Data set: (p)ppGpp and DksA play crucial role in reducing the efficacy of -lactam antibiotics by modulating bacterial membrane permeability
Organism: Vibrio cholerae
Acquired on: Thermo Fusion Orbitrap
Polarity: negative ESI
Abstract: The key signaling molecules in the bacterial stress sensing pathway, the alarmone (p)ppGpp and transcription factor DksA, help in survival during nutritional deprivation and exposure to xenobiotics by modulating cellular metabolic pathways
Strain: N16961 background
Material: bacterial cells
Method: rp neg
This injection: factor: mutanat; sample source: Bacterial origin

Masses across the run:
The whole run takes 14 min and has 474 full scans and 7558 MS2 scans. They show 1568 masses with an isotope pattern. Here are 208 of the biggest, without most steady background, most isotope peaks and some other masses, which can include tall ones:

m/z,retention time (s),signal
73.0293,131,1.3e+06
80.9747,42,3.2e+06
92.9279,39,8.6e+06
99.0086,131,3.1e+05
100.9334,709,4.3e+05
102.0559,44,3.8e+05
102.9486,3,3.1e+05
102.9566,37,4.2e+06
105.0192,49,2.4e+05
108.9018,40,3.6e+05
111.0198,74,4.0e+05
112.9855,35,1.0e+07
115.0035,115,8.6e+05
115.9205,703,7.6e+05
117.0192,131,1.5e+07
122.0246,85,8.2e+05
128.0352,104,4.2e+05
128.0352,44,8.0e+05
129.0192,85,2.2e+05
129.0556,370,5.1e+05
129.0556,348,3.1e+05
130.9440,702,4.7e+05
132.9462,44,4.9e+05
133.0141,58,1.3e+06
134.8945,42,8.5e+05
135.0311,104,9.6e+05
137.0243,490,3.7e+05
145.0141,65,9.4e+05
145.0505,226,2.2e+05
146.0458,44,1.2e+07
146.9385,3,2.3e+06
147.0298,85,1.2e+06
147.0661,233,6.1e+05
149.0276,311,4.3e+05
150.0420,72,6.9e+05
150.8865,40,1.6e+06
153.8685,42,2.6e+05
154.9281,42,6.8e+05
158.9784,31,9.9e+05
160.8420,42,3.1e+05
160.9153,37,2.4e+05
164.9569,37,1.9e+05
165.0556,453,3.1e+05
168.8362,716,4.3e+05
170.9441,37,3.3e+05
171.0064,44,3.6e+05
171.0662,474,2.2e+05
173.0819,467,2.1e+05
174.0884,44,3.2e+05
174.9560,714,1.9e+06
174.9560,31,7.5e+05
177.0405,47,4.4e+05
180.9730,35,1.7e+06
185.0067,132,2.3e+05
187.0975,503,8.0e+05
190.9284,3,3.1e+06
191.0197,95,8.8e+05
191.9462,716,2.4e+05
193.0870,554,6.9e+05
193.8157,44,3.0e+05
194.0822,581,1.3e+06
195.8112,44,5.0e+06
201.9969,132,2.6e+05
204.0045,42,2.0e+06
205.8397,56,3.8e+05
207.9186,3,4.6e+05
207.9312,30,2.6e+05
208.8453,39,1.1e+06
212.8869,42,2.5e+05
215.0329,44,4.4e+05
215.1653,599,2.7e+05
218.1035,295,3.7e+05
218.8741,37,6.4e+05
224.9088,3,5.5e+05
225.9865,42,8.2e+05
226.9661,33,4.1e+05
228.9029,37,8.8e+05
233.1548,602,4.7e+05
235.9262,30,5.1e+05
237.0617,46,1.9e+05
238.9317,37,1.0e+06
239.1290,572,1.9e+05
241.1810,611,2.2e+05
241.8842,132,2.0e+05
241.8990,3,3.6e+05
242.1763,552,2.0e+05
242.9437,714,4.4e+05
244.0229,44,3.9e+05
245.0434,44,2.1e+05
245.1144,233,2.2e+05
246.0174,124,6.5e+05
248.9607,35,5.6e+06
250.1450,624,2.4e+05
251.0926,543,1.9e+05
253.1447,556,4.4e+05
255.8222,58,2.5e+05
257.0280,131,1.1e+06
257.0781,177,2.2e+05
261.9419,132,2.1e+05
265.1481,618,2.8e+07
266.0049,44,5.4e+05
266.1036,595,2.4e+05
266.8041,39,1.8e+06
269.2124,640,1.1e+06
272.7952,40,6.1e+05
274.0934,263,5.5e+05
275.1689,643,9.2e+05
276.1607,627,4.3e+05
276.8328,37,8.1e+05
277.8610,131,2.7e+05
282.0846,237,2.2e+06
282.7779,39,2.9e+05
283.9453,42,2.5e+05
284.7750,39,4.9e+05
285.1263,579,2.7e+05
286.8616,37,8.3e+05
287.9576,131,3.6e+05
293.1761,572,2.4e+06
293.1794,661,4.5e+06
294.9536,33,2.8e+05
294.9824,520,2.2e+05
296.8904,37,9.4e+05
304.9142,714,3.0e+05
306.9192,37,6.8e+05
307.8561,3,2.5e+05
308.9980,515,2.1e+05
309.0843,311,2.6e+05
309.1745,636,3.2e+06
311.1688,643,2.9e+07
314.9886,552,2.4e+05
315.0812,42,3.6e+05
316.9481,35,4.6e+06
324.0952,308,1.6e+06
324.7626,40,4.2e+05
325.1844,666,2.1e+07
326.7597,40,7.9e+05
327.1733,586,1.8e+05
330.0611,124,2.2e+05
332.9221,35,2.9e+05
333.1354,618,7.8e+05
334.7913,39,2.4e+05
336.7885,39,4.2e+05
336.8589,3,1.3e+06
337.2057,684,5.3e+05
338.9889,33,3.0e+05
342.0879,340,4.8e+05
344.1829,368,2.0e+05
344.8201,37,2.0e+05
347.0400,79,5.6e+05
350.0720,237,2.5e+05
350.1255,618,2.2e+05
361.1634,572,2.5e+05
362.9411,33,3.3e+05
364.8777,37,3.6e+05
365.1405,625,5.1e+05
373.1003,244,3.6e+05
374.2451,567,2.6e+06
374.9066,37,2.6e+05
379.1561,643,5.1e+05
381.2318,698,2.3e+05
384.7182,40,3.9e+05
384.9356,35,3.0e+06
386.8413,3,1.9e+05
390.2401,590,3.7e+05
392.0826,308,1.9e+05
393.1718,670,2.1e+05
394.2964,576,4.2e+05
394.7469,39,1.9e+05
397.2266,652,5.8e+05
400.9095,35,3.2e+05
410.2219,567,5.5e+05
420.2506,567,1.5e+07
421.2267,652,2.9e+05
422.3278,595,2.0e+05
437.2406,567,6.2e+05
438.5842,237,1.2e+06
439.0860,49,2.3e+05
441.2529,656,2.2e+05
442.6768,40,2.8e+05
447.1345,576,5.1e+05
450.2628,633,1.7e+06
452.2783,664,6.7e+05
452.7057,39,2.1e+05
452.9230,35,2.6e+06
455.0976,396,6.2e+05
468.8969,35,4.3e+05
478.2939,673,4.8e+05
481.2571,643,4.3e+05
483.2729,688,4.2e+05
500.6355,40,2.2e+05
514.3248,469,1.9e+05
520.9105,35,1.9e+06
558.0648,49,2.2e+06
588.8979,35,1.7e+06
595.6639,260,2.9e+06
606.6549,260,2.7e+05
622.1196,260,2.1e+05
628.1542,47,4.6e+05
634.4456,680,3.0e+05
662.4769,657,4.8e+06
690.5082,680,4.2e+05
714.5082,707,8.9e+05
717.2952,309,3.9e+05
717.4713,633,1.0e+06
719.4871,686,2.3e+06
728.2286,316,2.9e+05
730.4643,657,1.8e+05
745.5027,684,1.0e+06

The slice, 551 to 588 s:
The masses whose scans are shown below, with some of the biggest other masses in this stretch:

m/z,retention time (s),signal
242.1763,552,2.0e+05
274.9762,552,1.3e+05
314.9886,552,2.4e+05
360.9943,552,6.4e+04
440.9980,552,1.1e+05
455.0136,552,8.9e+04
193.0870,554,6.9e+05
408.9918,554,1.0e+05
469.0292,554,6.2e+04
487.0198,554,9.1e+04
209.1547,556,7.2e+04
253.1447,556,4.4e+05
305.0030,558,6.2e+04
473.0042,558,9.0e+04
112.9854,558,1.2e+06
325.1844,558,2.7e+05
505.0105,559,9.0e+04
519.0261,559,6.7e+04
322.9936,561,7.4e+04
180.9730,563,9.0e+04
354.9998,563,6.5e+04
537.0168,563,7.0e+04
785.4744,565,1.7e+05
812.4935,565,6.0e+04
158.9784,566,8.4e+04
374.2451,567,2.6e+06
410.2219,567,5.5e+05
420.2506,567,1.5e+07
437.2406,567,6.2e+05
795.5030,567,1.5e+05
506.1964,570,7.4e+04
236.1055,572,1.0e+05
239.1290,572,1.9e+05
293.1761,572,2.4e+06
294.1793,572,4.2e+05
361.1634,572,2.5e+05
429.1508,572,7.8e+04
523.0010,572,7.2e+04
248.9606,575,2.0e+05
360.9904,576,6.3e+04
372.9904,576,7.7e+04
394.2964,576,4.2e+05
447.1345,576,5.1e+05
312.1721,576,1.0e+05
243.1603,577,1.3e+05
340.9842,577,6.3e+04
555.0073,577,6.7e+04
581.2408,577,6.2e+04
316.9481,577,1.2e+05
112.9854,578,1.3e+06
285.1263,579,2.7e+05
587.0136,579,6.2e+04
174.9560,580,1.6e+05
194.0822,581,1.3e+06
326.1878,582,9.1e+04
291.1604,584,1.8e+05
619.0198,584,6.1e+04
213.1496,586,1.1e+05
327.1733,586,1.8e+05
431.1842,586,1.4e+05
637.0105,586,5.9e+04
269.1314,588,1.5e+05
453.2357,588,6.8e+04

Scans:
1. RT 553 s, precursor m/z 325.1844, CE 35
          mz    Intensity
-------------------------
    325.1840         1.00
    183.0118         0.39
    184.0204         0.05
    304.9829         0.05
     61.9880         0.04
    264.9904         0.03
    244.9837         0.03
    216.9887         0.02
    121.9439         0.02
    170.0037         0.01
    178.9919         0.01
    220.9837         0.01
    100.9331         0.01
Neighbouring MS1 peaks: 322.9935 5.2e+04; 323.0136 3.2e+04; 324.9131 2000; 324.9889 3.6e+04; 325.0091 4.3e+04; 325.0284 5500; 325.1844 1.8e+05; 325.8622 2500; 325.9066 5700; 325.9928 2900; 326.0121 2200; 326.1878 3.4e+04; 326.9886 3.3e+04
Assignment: C18H29O3S-; most likely C18H30O3S as [M-H]-. No structure assigned. This scan alone may not settle the call. (p = 0.89).
Candidates for C18H30O3S [M-H]-, with the chance of each:
- Dodecylbenzenesulfonic acid, CCCCCCCCCCCCc1ccc(S(=O)(=O)O)cc1 0.20
- 4-dodecan-3-ylbenzenesulfonic acid, CCCCCCCCCC(CC)c1ccc(S(=O)(=O)O)cc1 0.05
- something else 0.75
Fragment ions:
- 183.0118 C8H7O3S-
- 184.0204 C8H8O3S-•
- 325.1840 C18H29O3S- precursor

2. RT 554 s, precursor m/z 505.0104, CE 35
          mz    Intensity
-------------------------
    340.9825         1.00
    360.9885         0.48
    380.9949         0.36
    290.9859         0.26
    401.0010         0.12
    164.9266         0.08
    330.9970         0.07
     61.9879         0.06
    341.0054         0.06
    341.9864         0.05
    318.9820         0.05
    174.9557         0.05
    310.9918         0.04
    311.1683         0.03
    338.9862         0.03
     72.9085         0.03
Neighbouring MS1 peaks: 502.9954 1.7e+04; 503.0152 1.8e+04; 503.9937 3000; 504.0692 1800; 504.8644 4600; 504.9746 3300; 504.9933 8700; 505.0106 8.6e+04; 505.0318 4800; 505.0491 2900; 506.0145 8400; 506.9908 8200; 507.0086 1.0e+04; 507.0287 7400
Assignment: Likely inorganic or metal-containing ion. (p = 0.80)

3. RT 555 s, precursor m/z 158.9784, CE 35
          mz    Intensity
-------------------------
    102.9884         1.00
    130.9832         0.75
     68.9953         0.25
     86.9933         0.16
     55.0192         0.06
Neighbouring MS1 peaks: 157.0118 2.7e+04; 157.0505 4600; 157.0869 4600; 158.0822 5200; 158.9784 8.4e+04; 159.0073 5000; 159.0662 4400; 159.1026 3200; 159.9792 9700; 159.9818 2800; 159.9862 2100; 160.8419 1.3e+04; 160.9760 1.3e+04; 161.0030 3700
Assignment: Reads as magnesium adduct ion (MgC3H3O6-). (p = 0.86)

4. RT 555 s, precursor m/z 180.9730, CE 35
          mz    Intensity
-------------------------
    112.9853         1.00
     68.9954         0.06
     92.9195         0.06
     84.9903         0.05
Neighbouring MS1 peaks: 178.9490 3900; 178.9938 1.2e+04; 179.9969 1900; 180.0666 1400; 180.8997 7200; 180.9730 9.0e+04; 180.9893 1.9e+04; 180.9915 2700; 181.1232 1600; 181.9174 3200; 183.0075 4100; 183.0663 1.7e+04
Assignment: Likely Trifluoroacetic acid, O=C(O)C(F)(F)F (C2HF3O2, [M-H+HCOONa]-). This ion alone may not settle the call. (p = 0.70).
Fragment ions:
- 68.9954 CF3-
- 84.9903 CF3O-
- 112.9853 C2F3O2-

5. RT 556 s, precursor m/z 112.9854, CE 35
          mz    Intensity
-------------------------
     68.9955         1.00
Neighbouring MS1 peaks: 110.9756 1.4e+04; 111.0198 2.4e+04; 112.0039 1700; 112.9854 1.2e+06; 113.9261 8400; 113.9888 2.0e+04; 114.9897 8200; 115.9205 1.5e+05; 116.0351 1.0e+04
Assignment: Likely Trifluoroacetic acid, O=C(O)C(F)(F)F (C2HF3O2, [M-H]-). (p = 0.81). Likely class: Carboxylic acids and derivatives.
Candidates for C2HF3O2 [M-H]-, with the chance of each:
- Trifluoroacetic acid, O=C(O)C(F)(F)F 0.81
- something else 0.19
Fragment ions:
- 68.9955 CF3-

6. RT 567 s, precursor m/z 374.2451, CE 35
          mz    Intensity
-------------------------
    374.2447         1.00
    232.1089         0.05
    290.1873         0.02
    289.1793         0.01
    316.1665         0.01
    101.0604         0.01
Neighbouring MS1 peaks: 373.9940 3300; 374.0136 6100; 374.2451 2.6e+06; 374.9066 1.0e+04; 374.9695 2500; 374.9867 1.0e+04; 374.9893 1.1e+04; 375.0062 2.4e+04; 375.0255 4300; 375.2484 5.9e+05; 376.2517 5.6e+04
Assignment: Composition C21H32N3O3-; not identified further. (p = 0.90).
Fragment ions:
- 101.0604 C5H9O2-
- 232.1089 C12H14N3O2-
- 289.1793 C16H23N3O2-•
- 290.1873 C16H24N3O2-
- 316.1665 C17H22N3O3-
- 374.2447 C21H32N3O3- precursor

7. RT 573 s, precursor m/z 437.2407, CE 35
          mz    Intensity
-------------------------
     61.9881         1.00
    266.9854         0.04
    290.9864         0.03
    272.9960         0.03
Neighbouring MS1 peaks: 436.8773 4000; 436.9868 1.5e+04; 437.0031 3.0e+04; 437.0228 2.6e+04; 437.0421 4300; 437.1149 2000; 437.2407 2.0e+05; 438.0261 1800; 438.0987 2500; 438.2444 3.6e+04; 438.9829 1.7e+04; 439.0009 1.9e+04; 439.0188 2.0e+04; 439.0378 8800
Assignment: Comes out with scan 6, and the two masses fit one molecule, C21H33N3O3, as [M-H]- there and [M+NO3]- here. From this scan alone: Candidate ion formulas, none certain: C21H33N4O6- 0.19. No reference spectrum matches.

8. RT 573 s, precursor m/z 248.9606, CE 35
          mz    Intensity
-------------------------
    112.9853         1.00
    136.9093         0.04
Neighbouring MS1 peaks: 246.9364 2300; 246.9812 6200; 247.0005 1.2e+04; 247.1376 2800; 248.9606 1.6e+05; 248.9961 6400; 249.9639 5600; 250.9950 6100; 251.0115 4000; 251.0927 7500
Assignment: Likely inorganic or metal-containing ion. (p = 0.65)

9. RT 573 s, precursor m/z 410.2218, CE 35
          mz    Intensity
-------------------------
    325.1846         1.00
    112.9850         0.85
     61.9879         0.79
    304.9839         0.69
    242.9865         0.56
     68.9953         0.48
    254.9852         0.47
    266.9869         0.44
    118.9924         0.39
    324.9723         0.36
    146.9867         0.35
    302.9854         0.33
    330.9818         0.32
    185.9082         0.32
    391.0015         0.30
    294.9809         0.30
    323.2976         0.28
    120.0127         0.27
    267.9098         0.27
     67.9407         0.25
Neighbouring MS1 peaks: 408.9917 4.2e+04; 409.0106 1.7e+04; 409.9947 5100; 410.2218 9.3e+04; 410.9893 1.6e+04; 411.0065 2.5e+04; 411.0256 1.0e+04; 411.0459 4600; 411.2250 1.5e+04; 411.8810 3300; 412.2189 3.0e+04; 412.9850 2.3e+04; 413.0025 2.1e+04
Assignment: Appears at about the same time as scan 6, and the two masses fit one molecule, C21H33N3O3, as [M-H]- there and [M+Cl]- here. The ion is then C21H33ClN3O3-.

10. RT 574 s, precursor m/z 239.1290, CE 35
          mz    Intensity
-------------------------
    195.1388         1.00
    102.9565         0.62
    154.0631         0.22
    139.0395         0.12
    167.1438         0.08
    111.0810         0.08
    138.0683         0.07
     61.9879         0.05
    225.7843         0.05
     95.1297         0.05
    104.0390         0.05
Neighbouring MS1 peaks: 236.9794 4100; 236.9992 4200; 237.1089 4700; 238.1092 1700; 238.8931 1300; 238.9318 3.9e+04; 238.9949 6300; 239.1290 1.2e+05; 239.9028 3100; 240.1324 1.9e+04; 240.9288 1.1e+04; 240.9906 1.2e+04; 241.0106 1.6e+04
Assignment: Composition C13H19O4-; not identified further. (p = 0.96).
Candidates for C13H20O4 [M-H]-, with the chance of each:
- CC(C)CC(=O)C1=C(O)C(CC(C)C)OC1=O 0.10
- something else 0.90
Fragment ions:
- 111.0810 C7H11O-
- 139.0395 C7H7O3-
- 154.0631 C8H10O3-•
- 167.1438 C11H19O-
- 195.1388 C12H19O2-

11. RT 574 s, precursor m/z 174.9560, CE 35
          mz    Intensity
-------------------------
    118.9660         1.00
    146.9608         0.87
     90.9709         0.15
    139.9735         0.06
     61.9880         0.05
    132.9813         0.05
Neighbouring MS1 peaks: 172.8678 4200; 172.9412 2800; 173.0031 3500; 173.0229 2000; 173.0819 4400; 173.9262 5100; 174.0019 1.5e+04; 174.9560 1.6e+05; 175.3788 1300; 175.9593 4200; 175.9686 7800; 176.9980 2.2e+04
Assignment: Reads as calcium adduct ion (CaC3H3O6-). (p = 0.89)

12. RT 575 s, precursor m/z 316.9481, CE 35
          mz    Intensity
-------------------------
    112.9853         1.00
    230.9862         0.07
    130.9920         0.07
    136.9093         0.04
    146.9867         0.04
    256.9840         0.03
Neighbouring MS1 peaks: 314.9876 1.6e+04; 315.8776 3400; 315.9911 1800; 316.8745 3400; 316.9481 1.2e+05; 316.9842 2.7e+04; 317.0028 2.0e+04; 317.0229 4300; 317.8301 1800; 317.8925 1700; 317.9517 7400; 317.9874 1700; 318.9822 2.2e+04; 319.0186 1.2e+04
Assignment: Likely inorganic or metal-containing ion. (p = 0.80)

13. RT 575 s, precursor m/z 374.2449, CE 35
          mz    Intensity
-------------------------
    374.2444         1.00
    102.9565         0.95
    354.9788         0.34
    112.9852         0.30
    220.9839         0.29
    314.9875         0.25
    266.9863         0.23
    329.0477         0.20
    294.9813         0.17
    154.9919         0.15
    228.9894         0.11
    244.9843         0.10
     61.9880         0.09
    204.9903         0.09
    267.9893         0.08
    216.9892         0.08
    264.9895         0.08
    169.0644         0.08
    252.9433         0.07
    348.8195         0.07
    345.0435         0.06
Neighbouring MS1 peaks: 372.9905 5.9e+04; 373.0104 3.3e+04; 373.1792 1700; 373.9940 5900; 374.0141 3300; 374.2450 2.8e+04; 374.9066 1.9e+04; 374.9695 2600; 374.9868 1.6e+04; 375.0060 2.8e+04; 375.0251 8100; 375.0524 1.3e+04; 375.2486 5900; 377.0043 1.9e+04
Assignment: Tentative composition C21H32N3O3-. This scan alone may not settle the call. Much of the strong signal is not assigned to this ion. The spectrum may be mixed.

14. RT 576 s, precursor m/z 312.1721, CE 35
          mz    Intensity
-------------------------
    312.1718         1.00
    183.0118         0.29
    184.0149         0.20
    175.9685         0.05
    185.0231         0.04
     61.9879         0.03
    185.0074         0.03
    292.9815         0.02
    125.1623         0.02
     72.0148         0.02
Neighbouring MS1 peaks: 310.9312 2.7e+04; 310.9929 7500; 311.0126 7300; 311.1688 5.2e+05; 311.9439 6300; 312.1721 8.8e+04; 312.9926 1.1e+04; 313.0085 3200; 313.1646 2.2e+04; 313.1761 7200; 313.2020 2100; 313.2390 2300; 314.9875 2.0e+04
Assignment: Composition C17H27O3S-; not identified further. The selected precursor is its M+1 isotope peak.

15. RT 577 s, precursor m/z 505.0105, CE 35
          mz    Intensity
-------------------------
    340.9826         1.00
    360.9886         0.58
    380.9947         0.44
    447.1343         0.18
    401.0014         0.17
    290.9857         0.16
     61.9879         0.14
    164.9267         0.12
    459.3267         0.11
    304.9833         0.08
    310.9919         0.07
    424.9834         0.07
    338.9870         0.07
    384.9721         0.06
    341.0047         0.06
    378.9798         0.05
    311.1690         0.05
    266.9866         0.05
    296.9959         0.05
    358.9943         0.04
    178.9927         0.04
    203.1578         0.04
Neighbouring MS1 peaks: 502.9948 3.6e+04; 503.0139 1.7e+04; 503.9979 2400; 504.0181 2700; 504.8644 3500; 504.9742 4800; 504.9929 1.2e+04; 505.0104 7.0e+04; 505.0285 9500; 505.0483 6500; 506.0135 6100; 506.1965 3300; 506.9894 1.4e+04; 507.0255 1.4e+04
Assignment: Likely inorganic or metal-containing ion. (p = 0.80)

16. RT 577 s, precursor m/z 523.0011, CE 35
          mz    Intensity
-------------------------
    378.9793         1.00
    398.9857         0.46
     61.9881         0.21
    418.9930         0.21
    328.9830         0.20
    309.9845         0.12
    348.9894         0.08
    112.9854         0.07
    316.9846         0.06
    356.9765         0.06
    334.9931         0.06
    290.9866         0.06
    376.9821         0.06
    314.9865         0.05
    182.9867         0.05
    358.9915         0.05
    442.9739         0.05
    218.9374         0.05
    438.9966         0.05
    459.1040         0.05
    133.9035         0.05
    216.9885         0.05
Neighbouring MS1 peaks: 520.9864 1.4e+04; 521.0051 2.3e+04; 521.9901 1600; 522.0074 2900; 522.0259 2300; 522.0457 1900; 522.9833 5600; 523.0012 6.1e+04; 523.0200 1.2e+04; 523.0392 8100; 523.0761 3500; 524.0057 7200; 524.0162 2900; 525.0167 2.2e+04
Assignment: Likely inorganic or metal-containing ion. (p = 0.80)

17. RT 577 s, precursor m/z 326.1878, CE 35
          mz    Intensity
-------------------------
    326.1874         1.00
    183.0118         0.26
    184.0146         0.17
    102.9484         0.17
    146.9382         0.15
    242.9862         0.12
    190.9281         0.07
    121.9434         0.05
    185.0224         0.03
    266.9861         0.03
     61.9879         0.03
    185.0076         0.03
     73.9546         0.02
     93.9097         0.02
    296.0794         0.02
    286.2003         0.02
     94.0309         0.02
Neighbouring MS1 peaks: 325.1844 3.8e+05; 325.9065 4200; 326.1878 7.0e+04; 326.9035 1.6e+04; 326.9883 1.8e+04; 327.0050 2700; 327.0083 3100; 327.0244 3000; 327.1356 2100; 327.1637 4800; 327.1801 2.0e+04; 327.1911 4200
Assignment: Composition C18H29O3S-; not identified further. The selected precursor is its M+1 isotope peak.

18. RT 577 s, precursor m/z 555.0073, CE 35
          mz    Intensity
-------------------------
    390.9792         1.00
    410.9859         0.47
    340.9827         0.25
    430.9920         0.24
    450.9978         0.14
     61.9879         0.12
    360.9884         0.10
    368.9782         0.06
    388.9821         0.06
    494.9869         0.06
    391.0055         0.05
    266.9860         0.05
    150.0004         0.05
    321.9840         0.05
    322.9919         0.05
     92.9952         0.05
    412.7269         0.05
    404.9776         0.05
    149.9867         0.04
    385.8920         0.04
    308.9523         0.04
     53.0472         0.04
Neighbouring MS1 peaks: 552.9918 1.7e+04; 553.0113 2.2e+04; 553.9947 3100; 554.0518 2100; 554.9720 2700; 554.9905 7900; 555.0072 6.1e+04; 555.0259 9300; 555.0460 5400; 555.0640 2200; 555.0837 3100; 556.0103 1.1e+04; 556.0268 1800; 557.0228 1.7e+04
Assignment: Likely inorganic or metal-containing ion. (p = 0.80)

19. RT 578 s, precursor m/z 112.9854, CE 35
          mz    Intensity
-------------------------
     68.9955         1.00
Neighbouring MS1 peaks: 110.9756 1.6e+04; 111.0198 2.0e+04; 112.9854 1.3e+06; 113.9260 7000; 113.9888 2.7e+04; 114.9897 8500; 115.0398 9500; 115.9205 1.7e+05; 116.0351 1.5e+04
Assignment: Likely Trifluoroacetic acid, O=C(O)C(F)(F)F (C2HF3O2, [M-H]-). (p = 0.81).
Candidates for C2HF3O2 [M-H]-, with the chance of each:
- Trifluoroacetic acid, O=C(O)C(F)(F)F 0.81
- something else 0.19
Fragment ions:
- 68.9955 CF3-

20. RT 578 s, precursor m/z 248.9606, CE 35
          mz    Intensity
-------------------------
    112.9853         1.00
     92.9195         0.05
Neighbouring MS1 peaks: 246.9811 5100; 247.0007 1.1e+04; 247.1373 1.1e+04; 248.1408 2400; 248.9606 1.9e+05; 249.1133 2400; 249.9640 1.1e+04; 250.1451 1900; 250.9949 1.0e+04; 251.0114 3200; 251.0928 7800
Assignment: Likely inorganic or metal-containing ion. This scan alone may not settle the call. (p = 0.78)

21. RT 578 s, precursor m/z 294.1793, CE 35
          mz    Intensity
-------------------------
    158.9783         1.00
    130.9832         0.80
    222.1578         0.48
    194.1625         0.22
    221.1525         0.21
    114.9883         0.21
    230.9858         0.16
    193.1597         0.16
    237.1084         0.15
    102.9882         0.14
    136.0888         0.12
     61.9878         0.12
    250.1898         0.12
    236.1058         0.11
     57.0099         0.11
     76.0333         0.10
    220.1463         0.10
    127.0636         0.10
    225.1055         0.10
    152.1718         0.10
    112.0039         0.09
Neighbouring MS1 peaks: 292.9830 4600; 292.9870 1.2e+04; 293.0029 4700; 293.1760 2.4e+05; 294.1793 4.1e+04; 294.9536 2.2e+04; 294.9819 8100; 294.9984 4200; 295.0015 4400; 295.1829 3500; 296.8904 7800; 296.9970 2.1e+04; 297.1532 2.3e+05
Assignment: Composition C17H25O4-; not identified further. The selected precursor is its M+1 isotope peak.

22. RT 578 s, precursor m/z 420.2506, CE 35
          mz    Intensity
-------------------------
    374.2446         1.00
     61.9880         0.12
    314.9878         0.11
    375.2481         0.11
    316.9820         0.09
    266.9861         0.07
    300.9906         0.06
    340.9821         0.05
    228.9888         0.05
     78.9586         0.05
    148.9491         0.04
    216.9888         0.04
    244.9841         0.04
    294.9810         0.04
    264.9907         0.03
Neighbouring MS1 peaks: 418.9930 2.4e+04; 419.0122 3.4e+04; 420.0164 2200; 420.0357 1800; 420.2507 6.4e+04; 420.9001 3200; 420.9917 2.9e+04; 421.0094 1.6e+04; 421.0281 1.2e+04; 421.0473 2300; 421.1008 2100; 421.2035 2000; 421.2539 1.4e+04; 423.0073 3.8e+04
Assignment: Elutes with scan 6, and the two masses fit one molecule, C21H33N3O3, as [M-H]- there and [M+HCOO]- here. So this ion is probably C22H34N3O5-.
Fragment ions:
- 374.2446 C21H32N3O3-

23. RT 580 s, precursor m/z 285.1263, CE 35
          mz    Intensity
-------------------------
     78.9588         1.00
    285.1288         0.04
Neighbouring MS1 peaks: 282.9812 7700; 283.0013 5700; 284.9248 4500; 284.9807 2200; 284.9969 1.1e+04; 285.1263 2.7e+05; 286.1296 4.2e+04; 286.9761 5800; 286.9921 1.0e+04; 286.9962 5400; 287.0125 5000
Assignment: C14H22O4P-; most likely C14H23O4P as [M-H]-. No structure assigned. (p = 0.91). Likely class: Organic phosphoric acids and derivatives.
Candidates for C14H23O4P [M-H]-, with the chance of each:
- (4-octylphenyl) dihydrogen phosphate, CCCCCCCCc1ccc(OP(=O)(O)O)cc1 0.12
- (2,4-ditert-butylphenyl) dihydrogen phosphate, CC(C)(C)c1ccc(OP(=O)(O)O)c(C(C)(C)C)c1 0.06
- something else 0.82
Fragment ions:
- 78.9588 O3P-
- 285.1288 C14H22O4P- precursor

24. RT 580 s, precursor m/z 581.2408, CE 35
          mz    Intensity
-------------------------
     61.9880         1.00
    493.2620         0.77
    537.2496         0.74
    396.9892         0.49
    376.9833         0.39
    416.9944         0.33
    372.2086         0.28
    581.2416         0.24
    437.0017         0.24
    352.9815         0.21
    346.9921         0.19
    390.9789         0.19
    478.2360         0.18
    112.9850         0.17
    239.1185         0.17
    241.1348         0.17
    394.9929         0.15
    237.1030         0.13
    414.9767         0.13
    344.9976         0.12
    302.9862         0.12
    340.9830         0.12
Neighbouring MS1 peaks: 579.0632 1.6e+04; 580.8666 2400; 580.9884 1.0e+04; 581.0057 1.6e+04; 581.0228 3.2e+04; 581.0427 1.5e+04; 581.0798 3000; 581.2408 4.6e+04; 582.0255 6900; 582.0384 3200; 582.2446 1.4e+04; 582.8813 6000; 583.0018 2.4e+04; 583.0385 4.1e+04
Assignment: Tentative composition C33H33N4O6-. The spectrum may be mixed.

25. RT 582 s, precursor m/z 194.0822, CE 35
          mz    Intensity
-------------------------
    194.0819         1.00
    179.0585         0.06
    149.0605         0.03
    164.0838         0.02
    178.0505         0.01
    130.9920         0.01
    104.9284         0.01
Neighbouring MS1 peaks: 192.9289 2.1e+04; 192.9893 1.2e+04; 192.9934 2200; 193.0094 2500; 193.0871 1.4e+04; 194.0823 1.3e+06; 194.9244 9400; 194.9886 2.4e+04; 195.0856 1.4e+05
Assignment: C10H12NO3-; most likely C10H13NO3 as [M-H]-. No structure assigned. (p = 1.00).
Candidates for C10H13NO3 [M-H]-, with the chance of each:
- 2-tert-butyl-4-nitrophenol, CC(C)(C)c1cc([N+](=O)[O-])ccc1O 0.15
- something else 0.85
Fragment ions:
- 149.0605 C9H9O2-
- 178.0505 C9H8NO3-
- 179.0585 C9H9NO3-•
- 194.0819 C10H12NO3- precursor

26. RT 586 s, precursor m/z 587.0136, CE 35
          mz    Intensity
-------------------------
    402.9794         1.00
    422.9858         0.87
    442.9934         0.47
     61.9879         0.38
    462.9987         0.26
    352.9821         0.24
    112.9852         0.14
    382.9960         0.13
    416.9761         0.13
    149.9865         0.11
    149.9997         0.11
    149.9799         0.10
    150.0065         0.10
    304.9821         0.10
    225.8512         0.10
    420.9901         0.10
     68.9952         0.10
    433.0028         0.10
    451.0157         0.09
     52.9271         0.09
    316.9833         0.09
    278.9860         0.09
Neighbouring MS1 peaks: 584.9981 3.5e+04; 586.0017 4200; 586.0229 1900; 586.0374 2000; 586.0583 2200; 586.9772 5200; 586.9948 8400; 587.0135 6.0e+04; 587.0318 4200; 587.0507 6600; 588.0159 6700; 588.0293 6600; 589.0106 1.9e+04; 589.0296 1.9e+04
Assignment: Likely inorganic or metal-containing ion. (p = 0.80)

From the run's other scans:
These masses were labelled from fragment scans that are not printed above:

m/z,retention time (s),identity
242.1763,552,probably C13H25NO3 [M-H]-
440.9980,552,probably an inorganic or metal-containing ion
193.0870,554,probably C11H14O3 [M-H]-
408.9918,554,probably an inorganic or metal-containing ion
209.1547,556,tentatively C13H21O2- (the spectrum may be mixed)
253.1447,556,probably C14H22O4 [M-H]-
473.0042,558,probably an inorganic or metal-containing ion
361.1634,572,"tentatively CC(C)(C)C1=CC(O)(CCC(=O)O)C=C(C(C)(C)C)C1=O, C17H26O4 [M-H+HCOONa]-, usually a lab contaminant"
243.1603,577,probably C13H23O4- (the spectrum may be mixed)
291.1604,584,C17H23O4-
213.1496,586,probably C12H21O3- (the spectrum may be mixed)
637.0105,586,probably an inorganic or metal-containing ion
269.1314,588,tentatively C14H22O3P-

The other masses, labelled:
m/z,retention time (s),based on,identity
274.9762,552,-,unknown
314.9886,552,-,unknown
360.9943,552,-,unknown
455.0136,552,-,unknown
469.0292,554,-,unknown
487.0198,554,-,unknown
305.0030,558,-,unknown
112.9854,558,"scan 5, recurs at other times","likely Trifluoroacetic acid, C2HF3O2 [M-H]-, usually a lab contaminant (perhaps background, or a peak's tail)"
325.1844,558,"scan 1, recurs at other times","probably C18H30O3S [M-H]- (perhaps background, or a peak's tail)"
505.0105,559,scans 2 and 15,probably an inorganic or metal-containing ion
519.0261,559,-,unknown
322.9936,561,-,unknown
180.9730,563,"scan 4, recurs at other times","likely Trifluoroacetic acid, C2HF3O2 [M-H+HCOONa]-, usually a lab contaminant (perhaps background, or a peak's tail)"
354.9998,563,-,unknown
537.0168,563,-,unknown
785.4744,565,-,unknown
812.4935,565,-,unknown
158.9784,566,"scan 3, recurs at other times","probably a magnesium adduct ion (perhaps background, or a peak's tail)"
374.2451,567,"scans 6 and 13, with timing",probably [M-H]- of the molecule that gives 420.2506 (tentatively C21H33N3O3)
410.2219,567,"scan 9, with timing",probably [M+Cl]- of the molecule that gives 420.2506 (tentatively C21H33N3O3)
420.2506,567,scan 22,"tentatively C22H34N3O5-, which with 374.2451, 410.2219 and 437.2406 fits [M+HCOO]- of C21H33N3O3"
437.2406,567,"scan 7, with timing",probably [M+NO3]- of the molecule that gives 420.2506 (tentatively C21H33N3O3)
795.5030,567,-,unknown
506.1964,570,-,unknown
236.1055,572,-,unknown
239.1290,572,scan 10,C13H19O4-
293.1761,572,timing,"probably [M-H]- of the molecule that gives 361.1634 (tentatively CC(C)(C)C1=CC(O)(CCC(=O)O)C=C(C(C)(C)C)C1=O), usually a lab contaminant"
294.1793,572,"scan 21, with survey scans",probably an isotope peak of 293.1761
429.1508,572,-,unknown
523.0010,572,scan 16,probably an inorganic or metal-containing ion
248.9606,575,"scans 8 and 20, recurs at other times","probably an inorganic or metal-containing ion (perhaps background, or a peak's tail)"
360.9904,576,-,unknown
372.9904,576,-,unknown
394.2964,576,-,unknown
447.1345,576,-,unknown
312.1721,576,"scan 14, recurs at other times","perhaps an isotope peak of C17H27O3S- (perhaps background, or a peak's tail)"
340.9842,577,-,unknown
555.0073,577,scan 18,probably an inorganic or metal-containing ion
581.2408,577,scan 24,tentatively C33H33N4O6- (the spectrum may be mixed)
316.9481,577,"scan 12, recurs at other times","probably an inorganic or metal-containing ion (perhaps background, or a peak's tail)"
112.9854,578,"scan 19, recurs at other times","likely Trifluoroacetic acid, C2HF3O2 [M-H]-, usually a lab contaminant (perhaps background, or a peak's tail)"
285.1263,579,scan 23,probably C14H23O4P [M-H]-
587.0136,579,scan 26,probably an inorganic or metal-containing ion
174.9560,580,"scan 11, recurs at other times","probably a calcium adduct ion (perhaps background, or a peak's tail)"
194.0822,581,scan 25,probably C10H13NO3 [M-H]-
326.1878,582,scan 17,perhaps an isotope peak of C18H29O3S-
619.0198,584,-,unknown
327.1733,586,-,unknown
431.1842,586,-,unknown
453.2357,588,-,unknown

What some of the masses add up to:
- At 567 s, 4 masses probably come from one molecule, C21H33N3O3: 420.2506 [M+HCOO]-, 374.2451 [M-H]-, 410.2219 [M+Cl]- and 437.2406 [M+NO3]-.
- At 572 s, 2 masses probably come from one molecule, tentatively CC(C)(C)C1=CC(O)(CCC(=O)O)C=C(C(C)(C)C)C1=O (C17H26O4), usually a lab contaminant: 361.1634 [M-H+HCOONa]- and 293.1761 [M-H]-.